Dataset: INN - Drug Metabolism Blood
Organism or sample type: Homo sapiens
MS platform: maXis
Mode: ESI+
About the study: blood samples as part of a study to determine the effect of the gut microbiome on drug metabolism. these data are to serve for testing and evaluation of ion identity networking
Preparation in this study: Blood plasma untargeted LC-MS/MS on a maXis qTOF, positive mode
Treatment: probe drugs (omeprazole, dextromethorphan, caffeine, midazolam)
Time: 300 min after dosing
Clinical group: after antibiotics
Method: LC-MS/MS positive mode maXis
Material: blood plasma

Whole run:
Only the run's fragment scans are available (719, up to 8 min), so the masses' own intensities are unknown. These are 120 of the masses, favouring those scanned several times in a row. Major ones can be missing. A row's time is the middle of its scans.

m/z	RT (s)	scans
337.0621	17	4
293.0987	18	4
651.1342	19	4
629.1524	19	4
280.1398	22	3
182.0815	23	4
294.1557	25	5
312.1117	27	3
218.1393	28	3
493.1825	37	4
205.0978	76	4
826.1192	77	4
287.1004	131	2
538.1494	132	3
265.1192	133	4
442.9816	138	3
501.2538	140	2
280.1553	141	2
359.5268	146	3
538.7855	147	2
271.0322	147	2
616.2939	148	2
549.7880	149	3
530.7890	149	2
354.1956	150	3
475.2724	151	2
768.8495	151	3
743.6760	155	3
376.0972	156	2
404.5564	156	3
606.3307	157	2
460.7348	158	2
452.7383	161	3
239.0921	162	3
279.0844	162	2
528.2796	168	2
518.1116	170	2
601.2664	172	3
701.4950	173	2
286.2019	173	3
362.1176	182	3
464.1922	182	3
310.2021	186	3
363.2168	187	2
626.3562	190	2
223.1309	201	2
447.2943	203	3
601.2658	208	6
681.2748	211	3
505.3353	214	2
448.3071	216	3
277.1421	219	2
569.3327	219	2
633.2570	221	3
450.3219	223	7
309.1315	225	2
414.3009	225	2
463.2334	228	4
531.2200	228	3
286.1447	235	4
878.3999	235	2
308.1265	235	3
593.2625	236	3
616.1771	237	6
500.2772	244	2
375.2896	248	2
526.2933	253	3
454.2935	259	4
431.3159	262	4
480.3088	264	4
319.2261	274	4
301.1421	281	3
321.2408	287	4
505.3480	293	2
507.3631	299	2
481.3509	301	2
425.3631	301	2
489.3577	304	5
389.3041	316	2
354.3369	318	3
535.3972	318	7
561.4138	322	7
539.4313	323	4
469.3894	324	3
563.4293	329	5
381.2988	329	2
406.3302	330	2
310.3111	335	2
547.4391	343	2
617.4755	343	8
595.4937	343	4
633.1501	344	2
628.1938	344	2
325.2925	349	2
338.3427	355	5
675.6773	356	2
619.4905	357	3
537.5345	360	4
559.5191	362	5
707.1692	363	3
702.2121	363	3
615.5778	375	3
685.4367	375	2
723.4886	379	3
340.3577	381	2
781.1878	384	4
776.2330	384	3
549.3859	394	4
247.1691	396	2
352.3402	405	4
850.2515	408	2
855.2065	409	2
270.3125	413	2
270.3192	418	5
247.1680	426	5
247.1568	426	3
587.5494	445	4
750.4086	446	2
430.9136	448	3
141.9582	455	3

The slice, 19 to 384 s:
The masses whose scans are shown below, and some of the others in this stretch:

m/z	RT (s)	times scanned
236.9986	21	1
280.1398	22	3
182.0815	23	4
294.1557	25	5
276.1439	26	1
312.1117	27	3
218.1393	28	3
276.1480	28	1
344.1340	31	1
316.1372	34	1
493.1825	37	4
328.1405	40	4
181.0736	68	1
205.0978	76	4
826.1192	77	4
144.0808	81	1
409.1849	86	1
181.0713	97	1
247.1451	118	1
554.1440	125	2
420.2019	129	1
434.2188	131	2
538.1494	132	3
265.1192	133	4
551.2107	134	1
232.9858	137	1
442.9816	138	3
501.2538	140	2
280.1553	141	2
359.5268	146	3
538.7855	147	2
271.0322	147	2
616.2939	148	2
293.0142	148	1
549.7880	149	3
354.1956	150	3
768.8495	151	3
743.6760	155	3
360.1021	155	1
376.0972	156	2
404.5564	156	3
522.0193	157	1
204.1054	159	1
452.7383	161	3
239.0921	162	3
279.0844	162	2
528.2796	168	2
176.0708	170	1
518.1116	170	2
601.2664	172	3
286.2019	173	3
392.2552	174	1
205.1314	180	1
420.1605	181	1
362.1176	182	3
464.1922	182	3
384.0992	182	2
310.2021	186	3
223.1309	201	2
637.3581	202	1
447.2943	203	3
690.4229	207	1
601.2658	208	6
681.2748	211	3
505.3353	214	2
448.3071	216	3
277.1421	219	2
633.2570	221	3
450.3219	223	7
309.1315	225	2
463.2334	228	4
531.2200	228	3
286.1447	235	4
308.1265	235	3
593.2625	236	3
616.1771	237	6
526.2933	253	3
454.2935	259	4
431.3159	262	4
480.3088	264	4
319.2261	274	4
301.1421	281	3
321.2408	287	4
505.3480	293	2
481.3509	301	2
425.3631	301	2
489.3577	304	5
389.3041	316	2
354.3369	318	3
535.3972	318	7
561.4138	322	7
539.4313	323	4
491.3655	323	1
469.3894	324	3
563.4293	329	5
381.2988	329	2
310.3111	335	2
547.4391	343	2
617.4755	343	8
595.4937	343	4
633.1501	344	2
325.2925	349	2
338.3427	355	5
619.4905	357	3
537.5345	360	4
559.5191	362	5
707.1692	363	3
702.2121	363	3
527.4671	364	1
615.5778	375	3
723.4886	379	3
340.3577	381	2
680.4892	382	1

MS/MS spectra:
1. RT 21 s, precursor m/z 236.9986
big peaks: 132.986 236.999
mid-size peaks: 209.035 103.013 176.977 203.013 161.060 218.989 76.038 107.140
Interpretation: Mass differences fit C2H4O2 to 176.977. By mass alone: 76.038 C2H6NO2+. Candidate ion formulas, none certain: C6H9N2O4S2+ 0.19. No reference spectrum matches.

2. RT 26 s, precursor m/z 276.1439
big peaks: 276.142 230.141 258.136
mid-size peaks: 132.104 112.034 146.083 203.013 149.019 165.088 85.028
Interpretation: Composition C12H22NO6+; not identified further. This scan alone may not settle the call.

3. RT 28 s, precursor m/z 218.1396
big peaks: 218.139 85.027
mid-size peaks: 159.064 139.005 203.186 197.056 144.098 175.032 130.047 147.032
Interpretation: Composition C10H20NO4+; not identified further.

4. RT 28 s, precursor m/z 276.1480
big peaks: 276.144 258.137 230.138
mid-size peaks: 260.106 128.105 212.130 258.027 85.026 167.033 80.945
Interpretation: Mass differences fit H2O to 258.137, CH2O2 + H2O to 212.130. Formula: undetermined. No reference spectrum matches.

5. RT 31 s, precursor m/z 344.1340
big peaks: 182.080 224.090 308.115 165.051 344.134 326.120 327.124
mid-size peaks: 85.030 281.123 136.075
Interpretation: Tentative composition C15H22NO8+. Confidence 0.59.
Peaks:
m/z 85.030 C4H5O2+
m/z 136.075 C8H10NO+
m/z 182.080 C9H12NO3+
m/z 224.090 C11H14NO4+
m/z 308.115 C15H18NO6+ loss of 2 H2O
m/z 326.120 C15H20NO7+ loss of H2O
m/z 344.134 precursor

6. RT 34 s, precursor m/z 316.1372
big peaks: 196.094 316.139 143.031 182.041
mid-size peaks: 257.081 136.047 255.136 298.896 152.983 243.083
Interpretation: Tentative composition C12H23NNaO7+. This scan alone may not settle the call. Confidence 0.87.
Peaks:
m/z 143.031 C4H8NaO4+
m/z 182.041 C6H9NNaO4+
m/z 196.094 C8H15NNaO3+
m/z 243.083 C9H16NaO6+ loss of C3H7NO
m/z 316.139 precursor

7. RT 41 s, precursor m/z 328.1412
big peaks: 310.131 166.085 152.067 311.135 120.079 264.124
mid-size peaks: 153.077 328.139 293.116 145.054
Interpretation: Tentative composition C15H22NO7+. Confidence 0.53.
Peaks:
m/z 120.079 C8H10N+
m/z 153.077 C5H13O5+
m/z 166.085 C9H12NO2+
m/z 264.124 C14H18NO4+ loss of CH2O2 + H2O
m/z 310.131 C15H20NO6+ loss of H2O
m/z 328.139 precursor

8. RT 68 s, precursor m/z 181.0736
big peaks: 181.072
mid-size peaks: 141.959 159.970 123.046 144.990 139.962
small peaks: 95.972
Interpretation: Tentative composition C7H9N4O2+. This scan alone may not settle the call.

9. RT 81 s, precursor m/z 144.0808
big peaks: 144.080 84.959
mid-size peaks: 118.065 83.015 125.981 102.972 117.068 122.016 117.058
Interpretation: Tentative composition C10H10N+. This scan alone may not settle the call.

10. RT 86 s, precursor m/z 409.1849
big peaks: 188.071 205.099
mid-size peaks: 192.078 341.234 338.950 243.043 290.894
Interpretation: Tentative composition C22H25N4O4+. This scan alone may not settle the call. Confidence 0.72.
Peaks:
m/z 188.071 C11H10NO2+
m/z 192.078 C9H10N3O2+

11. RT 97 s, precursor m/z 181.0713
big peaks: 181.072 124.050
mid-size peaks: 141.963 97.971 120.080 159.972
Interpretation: Tentative composition C7H9N4O2+.

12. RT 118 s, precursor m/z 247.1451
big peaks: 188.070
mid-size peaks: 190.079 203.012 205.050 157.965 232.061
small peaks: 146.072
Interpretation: Composition C14H19N2O2+; not identified further. This scan alone may not settle the call. Confidence 0.98.
Peaks:
m/z 188.070 C11H10NO2+ loss of C3H9N

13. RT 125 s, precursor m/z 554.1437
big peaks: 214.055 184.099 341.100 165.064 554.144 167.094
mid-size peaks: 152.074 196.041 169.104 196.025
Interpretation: Candidate ion formulas, none certain: C23H28N3O11S+ 0.08. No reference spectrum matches.

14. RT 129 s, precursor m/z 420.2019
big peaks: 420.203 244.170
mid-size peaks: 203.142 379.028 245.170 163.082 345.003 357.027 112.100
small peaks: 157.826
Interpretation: Tentative composition C22H30NO7+. This scan alone may not settle the call.

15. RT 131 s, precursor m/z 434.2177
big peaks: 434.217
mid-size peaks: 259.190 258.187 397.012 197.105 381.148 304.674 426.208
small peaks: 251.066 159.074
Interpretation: Likely formula C23H31NO7 ([M+H]+, ion C23H32NO7+).

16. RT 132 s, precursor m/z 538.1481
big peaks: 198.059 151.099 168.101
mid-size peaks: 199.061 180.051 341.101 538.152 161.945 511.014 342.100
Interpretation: Tentative composition C23H28N3O10S+. Confidence 0.58.
Peaks:
m/z 168.101 C9H14NO2+
m/z 180.051 C5H10NO6+
m/z 538.152 precursor

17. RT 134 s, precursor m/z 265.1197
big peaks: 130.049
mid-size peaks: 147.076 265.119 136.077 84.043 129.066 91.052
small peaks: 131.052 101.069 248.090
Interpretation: [M+H]+ of Phenylacetylglutamine (C13H16N2O4); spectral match. C(N)(=O)CCC(NC(=O)Cc1ccccc1)C(=O)O. Class: Carboxylic acids and derivatives.
Peaks:
m/z 84.043 C4H6NO+
m/z 91.052 C2H7N2O2+
m/z 129.066 C5H9N2O2+
m/z 130.049 C5H8NO3+ (piece *C(CCC(N)=O)C(=O)O)
m/z 136.077 C8H10NO+ (piece *NC(=O)Cc1ccccc1)
m/z 147.076 C5H11N2O3+ (piece *NC(CCC(N)=O)C(=O)O)
m/z 248.090 C13H14NO4+ loss of NH3

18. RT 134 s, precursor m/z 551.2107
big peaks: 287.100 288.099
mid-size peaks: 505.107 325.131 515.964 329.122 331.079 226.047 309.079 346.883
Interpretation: Appears at about the same time as scan 17, and together they fit one molecule, C13H16N2O4, as [M+H]+ there and [2M+Na]+ here. [2M+Na]+ of C13H16N2O4; a weak lead is Phenylacetylglutamine, NC(=O)CCC(NC(=O)Cc1ccccc1)C(=O)O or something close to it. This ion alone may not settle the call. Confidence 0.53.

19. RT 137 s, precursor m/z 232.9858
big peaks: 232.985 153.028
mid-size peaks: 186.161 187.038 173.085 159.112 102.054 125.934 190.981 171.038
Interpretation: Mass differences fit SO3 to 153.028. Formula: undetermined. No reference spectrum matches.

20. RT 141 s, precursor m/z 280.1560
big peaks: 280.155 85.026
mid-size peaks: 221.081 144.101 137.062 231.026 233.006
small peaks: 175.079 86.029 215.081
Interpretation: Tentative composition C15H22NO4+. This scan alone may not settle the call.

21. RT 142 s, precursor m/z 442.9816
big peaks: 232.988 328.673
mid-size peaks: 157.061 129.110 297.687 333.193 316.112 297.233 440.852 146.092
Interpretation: Likely inorganic or metal-containing ion. This scan alone may not settle the call. Confidence 0.77.

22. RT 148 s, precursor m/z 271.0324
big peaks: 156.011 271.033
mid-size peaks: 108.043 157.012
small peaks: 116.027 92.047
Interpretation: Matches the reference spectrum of sulfamethizole. Formula C9H10N4O2S2, ion [M+H]+, structure Cc1nnc(NS(=O)(=O)c2ccc(N)cc2)s1. Compound class: Benzene and substituted derivatives.
Peaks:
m/z 116.027 C3H6N3S+
m/z 156.011 C6H6NO2S+ (piece *S(=O)(=O)c1ccc(N)cc1)
m/z 271.033 precursor

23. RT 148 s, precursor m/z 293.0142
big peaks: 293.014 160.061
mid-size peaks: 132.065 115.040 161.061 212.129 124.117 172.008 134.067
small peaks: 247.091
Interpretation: Elutes with scan 22, and the two masses fit one molecule, C9H10N4O2S2, as [M+H]+ there and [M+Na]+ here. The ion is then C9H10N4NaO2S2+.

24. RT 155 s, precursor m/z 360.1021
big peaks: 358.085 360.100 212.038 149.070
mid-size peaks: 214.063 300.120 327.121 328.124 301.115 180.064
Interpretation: Composition C17H18N3O4S+; not identified further. This scan alone may not settle the call.

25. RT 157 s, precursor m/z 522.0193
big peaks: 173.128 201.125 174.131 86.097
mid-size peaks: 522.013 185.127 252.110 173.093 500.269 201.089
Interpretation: By mass alone: 86.097 C5H12N+. Possible markers: 86.097 (leucine or isoleucine immonium). Formula: undetermined. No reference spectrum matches.

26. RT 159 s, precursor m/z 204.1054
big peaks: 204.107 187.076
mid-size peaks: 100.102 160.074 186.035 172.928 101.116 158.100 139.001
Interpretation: Tentative composition C9H18NO2S+. This scan alone may not settle the call.

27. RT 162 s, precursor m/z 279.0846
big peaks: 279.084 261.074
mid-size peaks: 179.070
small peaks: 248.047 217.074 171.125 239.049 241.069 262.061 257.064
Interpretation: Tentative composition C12H16NaO6+. This scan alone may not settle the call. Confidence 0.75.
Peaks:
m/z 179.070 C10H11O3+
m/z 261.074 C12H14NaO5+ loss of H2O
m/z 279.084 precursor

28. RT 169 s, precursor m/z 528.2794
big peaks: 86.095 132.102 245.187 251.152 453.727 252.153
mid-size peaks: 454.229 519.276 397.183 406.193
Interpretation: By mass alone: 86.095 C5H12N+. Possible markers: 86.095 (leucine or isoleucine immonium). Formula: undetermined. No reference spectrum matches.

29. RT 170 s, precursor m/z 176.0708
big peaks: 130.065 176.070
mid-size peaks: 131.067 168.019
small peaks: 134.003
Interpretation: [M+H]+ of C10H9NO2; a weak lead is Indole-3-acetic acid, O=C(O)Cc1c[nH]c2ccccc12 or something close to it. Confidence 0.51.
Candidates for C10H9NO2 [M+H]+, with the chance of each:
Indole-3-acetic acid, O=C(O)Cc1c[nH]c2ccccc12, p=38%
1H-indol-3-ylmethyl formate, O=COCc1c[nH]c2ccccc12, p=3%
not listed, p=59%
Peaks:
m/z 130.065 C9H8N+ loss of CH2O2
m/z 176.070 precursor

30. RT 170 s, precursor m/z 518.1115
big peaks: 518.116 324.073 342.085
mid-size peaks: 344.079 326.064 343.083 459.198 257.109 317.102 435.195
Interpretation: Likely formula C24H21ClFN3O7 ([M+H]+, ion C24H22ClFN3O7+). Confidence 0.74.
Candidates for C24H21ClFN3O7 [M+H]+, with the chance of each:
1-hydroxymidazolam beta-glucuronide, O=C(O)C1OC(OCc2ncc3n2-c2ccc(Cl)cc2C(c2ccccc2F)=NC3)C(O)C(O)C1O, p=39%
4-hydroxymidazolam beta-glucuronide, Cc1ncc2n1-c1ccc(Cl)cc1C(c1ccccc1F)=NC2OC1OC(C(=O)O)C(O)C(O)C1O, p=21%
O=C(O)C1OC(OCc2cnc3n2-c2ccc(Cl)cc2C(c2ccccc2F)=NC3)C(O)C(O)C1O, p=7%
not listed, p=33%

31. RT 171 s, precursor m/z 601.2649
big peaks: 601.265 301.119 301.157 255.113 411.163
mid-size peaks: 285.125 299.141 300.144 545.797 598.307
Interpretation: Likely formula C33H36N4O7 ([M+H]+, ion C33H37N4O7+). Confidence 0.87. Likely class: Tetrapyrroles and derivatives. This scan alone may not settle the call.
Peaks:
m/z 255.113 C15H15N2O2+
m/z 300.144 C14H22NO6+
m/z 601.265 precursor

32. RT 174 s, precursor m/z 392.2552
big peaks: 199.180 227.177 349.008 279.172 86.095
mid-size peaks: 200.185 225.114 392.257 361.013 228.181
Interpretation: Tentative composition C21H34N3O4+. This scan alone may not settle the call. Confidence 0.73.
Candidates for C21H33N3O4 [M+H]+, with the chance of each:
Leu-Leu-Phe, CC(C)CC(N)C(=O)NC(CC(C)C)C(=O)NC(Cc1ccccc1)C(=O)O, p=21%
Leu-Ile-Phe, CCC(C)C(NC(=O)C(N)CC(C)C)C(=O)NC(Cc1ccccc1)C(=O)O, p=10%
Ile-Leu-Phe, CCC(C)C(N)C(=O)NC(CC(C)C)C(=O)NC(Cc1ccccc1)C(=O)O, p=6%
Ile-Ile-Phe, CCC(C)C(N)C(=O)NC(C(=O)NC(Cc1ccccc1)C(=O)O)C(C)CC, p=4%
CCCCC(N)C(=O)NC(CC(C)C)C(=O)NC(Cc1ccccc1)C(=O)O, p=3%
not listed, p=56%
Peaks:
m/z 86.095 C5H12N+
m/z 199.180 C11H23N2O+
m/z 225.114 C12H17O4+
m/z 227.177 C12H23N2O2+
m/z 392.257 precursor

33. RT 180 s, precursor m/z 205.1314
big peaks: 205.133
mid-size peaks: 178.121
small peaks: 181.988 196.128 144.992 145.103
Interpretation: Composition C10H18N2NaO+; not identified further. This scan alone may not settle the call.

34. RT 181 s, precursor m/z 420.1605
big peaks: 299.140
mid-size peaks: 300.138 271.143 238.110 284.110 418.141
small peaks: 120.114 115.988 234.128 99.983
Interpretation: Likely formula C20H25N3O5S ([M+H]+, ion C20H26N3O5S+). This scan alone may not settle the call. Confidence 0.72.
Peaks:
m/z 120.114 C4H14N3O+
m/z 271.143 C16H19N2O2+
m/z 284.110 C17H18NOS+

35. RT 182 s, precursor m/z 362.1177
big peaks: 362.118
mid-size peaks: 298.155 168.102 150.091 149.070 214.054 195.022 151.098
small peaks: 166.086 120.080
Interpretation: Tentative: Omeprazole sulfone (C17H19N3O4S, [M+H]+), COc1ccc2[nH]c(S(=O)(=O)Cc3ncc(C)c(OC)c3C)nc2c1, or a close isomer.
Peaks:
m/z 120.080 C8H10N+
m/z 149.070 C8H9N2O+
m/z 150.091 C9H12NO+
m/z 166.086 C9H12NO2+
m/z 168.102 C9H14NO2+
m/z 214.054 C9H12NO3S+
m/z 298.155 C17H20N3O2+ loss of O2S
m/z 362.118 precursor

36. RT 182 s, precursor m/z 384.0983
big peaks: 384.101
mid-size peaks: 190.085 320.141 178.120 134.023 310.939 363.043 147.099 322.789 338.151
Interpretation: Appears at about the same time as scan 35, and the two masses fit one molecule, C17H19N3O4S, as [M+H]+ there and [M+Na]+ here. That would make the ion C17H19N3NaO4S+.

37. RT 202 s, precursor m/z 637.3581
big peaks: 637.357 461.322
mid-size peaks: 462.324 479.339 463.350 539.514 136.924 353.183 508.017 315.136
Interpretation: Tentative composition C32H54NaO11+. This ion alone may not settle the call. Confidence 0.76.
Peaks:
m/z 353.183 C15H29O9+
m/z 461.322 C26H46NaO5+
m/z 463.350 C30H48NaO2+
m/z 637.357 precursor

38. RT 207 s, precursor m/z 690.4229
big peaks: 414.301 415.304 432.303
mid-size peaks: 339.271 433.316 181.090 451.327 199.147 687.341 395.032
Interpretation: Candidate ion formulas, none certain: C38H60NO10+ 0.20. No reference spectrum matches.

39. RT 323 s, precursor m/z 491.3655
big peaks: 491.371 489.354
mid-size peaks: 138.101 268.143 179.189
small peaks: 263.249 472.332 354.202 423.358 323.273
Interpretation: Tentative composition C28H52NaO5+. This scan alone may not settle the call.

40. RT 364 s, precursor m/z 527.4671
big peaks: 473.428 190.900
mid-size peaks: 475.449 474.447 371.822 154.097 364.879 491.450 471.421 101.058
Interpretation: Tentative composition C32H63O5+.

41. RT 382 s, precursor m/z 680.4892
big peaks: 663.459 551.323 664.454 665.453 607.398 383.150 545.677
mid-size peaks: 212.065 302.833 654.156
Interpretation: Tentative composition C42H67NO4P+. This scan alone may not settle the call.

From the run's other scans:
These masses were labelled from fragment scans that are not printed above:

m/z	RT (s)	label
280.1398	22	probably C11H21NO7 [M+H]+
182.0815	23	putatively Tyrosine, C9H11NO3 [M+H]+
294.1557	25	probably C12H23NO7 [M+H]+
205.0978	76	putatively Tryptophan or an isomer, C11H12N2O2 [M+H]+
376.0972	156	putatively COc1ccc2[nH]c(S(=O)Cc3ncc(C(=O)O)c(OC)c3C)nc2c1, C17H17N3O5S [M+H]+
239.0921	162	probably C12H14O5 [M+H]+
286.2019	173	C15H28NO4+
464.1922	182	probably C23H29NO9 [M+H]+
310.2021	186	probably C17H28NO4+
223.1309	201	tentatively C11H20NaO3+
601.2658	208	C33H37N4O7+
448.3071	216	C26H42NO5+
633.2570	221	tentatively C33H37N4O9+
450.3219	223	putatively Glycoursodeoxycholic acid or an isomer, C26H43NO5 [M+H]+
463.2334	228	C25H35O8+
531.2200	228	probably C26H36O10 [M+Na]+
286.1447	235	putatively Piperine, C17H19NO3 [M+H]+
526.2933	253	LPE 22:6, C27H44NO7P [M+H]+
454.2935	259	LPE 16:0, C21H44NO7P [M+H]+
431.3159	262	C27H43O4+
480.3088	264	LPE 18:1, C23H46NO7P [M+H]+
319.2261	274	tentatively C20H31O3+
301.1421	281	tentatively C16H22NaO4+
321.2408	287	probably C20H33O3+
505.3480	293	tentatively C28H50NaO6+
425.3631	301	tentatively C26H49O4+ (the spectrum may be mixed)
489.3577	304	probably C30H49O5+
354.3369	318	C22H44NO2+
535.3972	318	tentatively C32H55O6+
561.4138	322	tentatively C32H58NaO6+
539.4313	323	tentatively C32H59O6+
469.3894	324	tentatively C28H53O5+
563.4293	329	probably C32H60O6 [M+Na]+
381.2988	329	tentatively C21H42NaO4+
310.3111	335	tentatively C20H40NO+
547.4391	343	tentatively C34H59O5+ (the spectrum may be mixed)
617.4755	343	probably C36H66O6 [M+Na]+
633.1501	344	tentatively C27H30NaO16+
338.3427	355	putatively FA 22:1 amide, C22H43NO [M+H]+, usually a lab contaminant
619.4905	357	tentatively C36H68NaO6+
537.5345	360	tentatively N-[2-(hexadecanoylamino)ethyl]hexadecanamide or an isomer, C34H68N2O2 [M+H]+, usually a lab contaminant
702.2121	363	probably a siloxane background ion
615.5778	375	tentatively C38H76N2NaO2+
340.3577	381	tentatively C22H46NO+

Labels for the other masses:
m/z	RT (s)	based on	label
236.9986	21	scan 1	unlabelled
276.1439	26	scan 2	probably C12H22NO6+
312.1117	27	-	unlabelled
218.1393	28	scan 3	probably C10H20NO4+
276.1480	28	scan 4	unlabelled
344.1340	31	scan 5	tentatively C15H22NO8+
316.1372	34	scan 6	tentatively C12H23NNaO7+
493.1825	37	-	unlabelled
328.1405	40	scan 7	tentatively C15H22NO7+
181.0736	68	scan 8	tentatively C7H9N4O2+
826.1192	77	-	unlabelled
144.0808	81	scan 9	tentatively C10H10N+
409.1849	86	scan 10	tentatively C22H25N4O4+
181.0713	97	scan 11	tentatively C7H9N4O2+
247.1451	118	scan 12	probably C14H19N2O2+
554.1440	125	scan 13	unlabelled
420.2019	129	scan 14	tentatively C22H30NO7+
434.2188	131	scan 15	probably C23H31NO7 [M+H]+
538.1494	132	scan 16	tentatively C23H28N3O10S+
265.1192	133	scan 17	putatively Phenylacetylglutamine, C13H16N2O4 [M+H]+
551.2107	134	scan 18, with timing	probably [2M+Na]+ of the molecule that gives 265.1192 (putatively Phenylacetylglutamine)
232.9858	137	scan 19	unlabelled
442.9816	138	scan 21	probably an inorganic or metal-containing ion
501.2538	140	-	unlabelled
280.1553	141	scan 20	tentatively C15H22NO4+
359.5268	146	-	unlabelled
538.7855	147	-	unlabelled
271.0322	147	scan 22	putatively sulfamethizole, C9H10N4O2S2 [M+H]+, often an added standard
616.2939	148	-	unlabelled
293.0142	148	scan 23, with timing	probably [M+Na]+ of the molecule that gives 271.0322 (putatively sulfamethizole), often an added standard
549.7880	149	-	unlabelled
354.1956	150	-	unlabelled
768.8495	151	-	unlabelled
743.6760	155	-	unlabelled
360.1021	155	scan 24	probably C17H18N3O4S+
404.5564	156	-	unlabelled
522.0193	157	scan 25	unlabelled
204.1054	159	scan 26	tentatively C9H18NO2S+
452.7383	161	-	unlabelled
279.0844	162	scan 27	tentatively C12H16NaO6+
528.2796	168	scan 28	unlabelled
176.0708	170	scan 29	tentatively Indole-3-acetic acid or an isomer, C10H9NO2 [M+H]+
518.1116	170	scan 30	probably C24H21ClFN3O7 [M+H]+
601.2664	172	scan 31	probably C33H36N4O7 [M+H]+
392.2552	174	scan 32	tentatively C21H34N3O4+
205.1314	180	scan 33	probably C10H18N2NaO+
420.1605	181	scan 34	probably C20H25N3O5S [M+H]+
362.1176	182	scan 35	tentatively Omeprazole sulfone or an isomer, C17H19N3O4S [M+H]+
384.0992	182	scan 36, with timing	probably [M+Na]+ of the molecule that gives 362.1176 (tentatively Omeprazole sulfone or an isomer)
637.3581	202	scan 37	tentatively C32H54NaO11+
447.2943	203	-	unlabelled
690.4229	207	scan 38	unlabelled
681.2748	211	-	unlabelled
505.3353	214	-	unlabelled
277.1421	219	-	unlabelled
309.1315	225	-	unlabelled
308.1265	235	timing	probably [M+Na]+ of the molecule that gives 286.1447 (putatively Piperine)
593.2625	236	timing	probably [2M+Na]+ of the molecule that gives 286.1447 (putatively Piperine)
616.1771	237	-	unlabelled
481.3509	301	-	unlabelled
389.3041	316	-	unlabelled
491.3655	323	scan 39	tentatively C28H52NaO5+
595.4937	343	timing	probably [M+H]+ of the molecule that gives 617.4755 (C36H66O6)
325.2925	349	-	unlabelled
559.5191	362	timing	probably [M+Na]+ of the molecule that gives 537.5345 (tentatively N-[2-(hexadecanoylamino)ethyl]hexadecanamide or an isomer), usually a lab contaminant
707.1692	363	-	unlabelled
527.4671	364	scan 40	tentatively C32H63O5+
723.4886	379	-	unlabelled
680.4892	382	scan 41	tentatively C42H67NO4P+

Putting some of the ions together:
- At 133 s, 2 masses probably come from one molecule, putatively Phenylacetylglutamine (C13H16N2O4): 265.1192 [M+H]+ and 551.2107 [2M+Na]+.
- At 147 s, 2 masses probably come from one molecule, putatively sulfamethizole (C9H10N4O2S2), often an added standard: 271.0322 [M+H]+ and 293.0142 [M+Na]+.
- At 182 s, 2 masses probably come from one molecule, tentatively Omeprazole sulfone or an isomer (C17H19N3O4S): 362.1176 [M+H]+ and 384.0992 [M+Na]+.
- At 235 s, 3 masses probably come from one molecule, putatively Piperine (C17H19NO3): 286.1447 [M+H]+, 308.1265 [M+Na]+ and 593.2625 [2M+Na]+.
- At 343 s, 2 masses probably come from one molecule, C36H66O6: 617.4755 [M+Na]+ and 595.4937 [M+H]+.
- At 360 s, 2 masses probably come from one molecule, tentatively N-[2-(hexadecanoylamino)ethyl]hexadecanamide or an isomer (C34H68N2O2), usually a lab contaminant: 537.5345 [M+H]+ and 559.5191 [M+Na]+.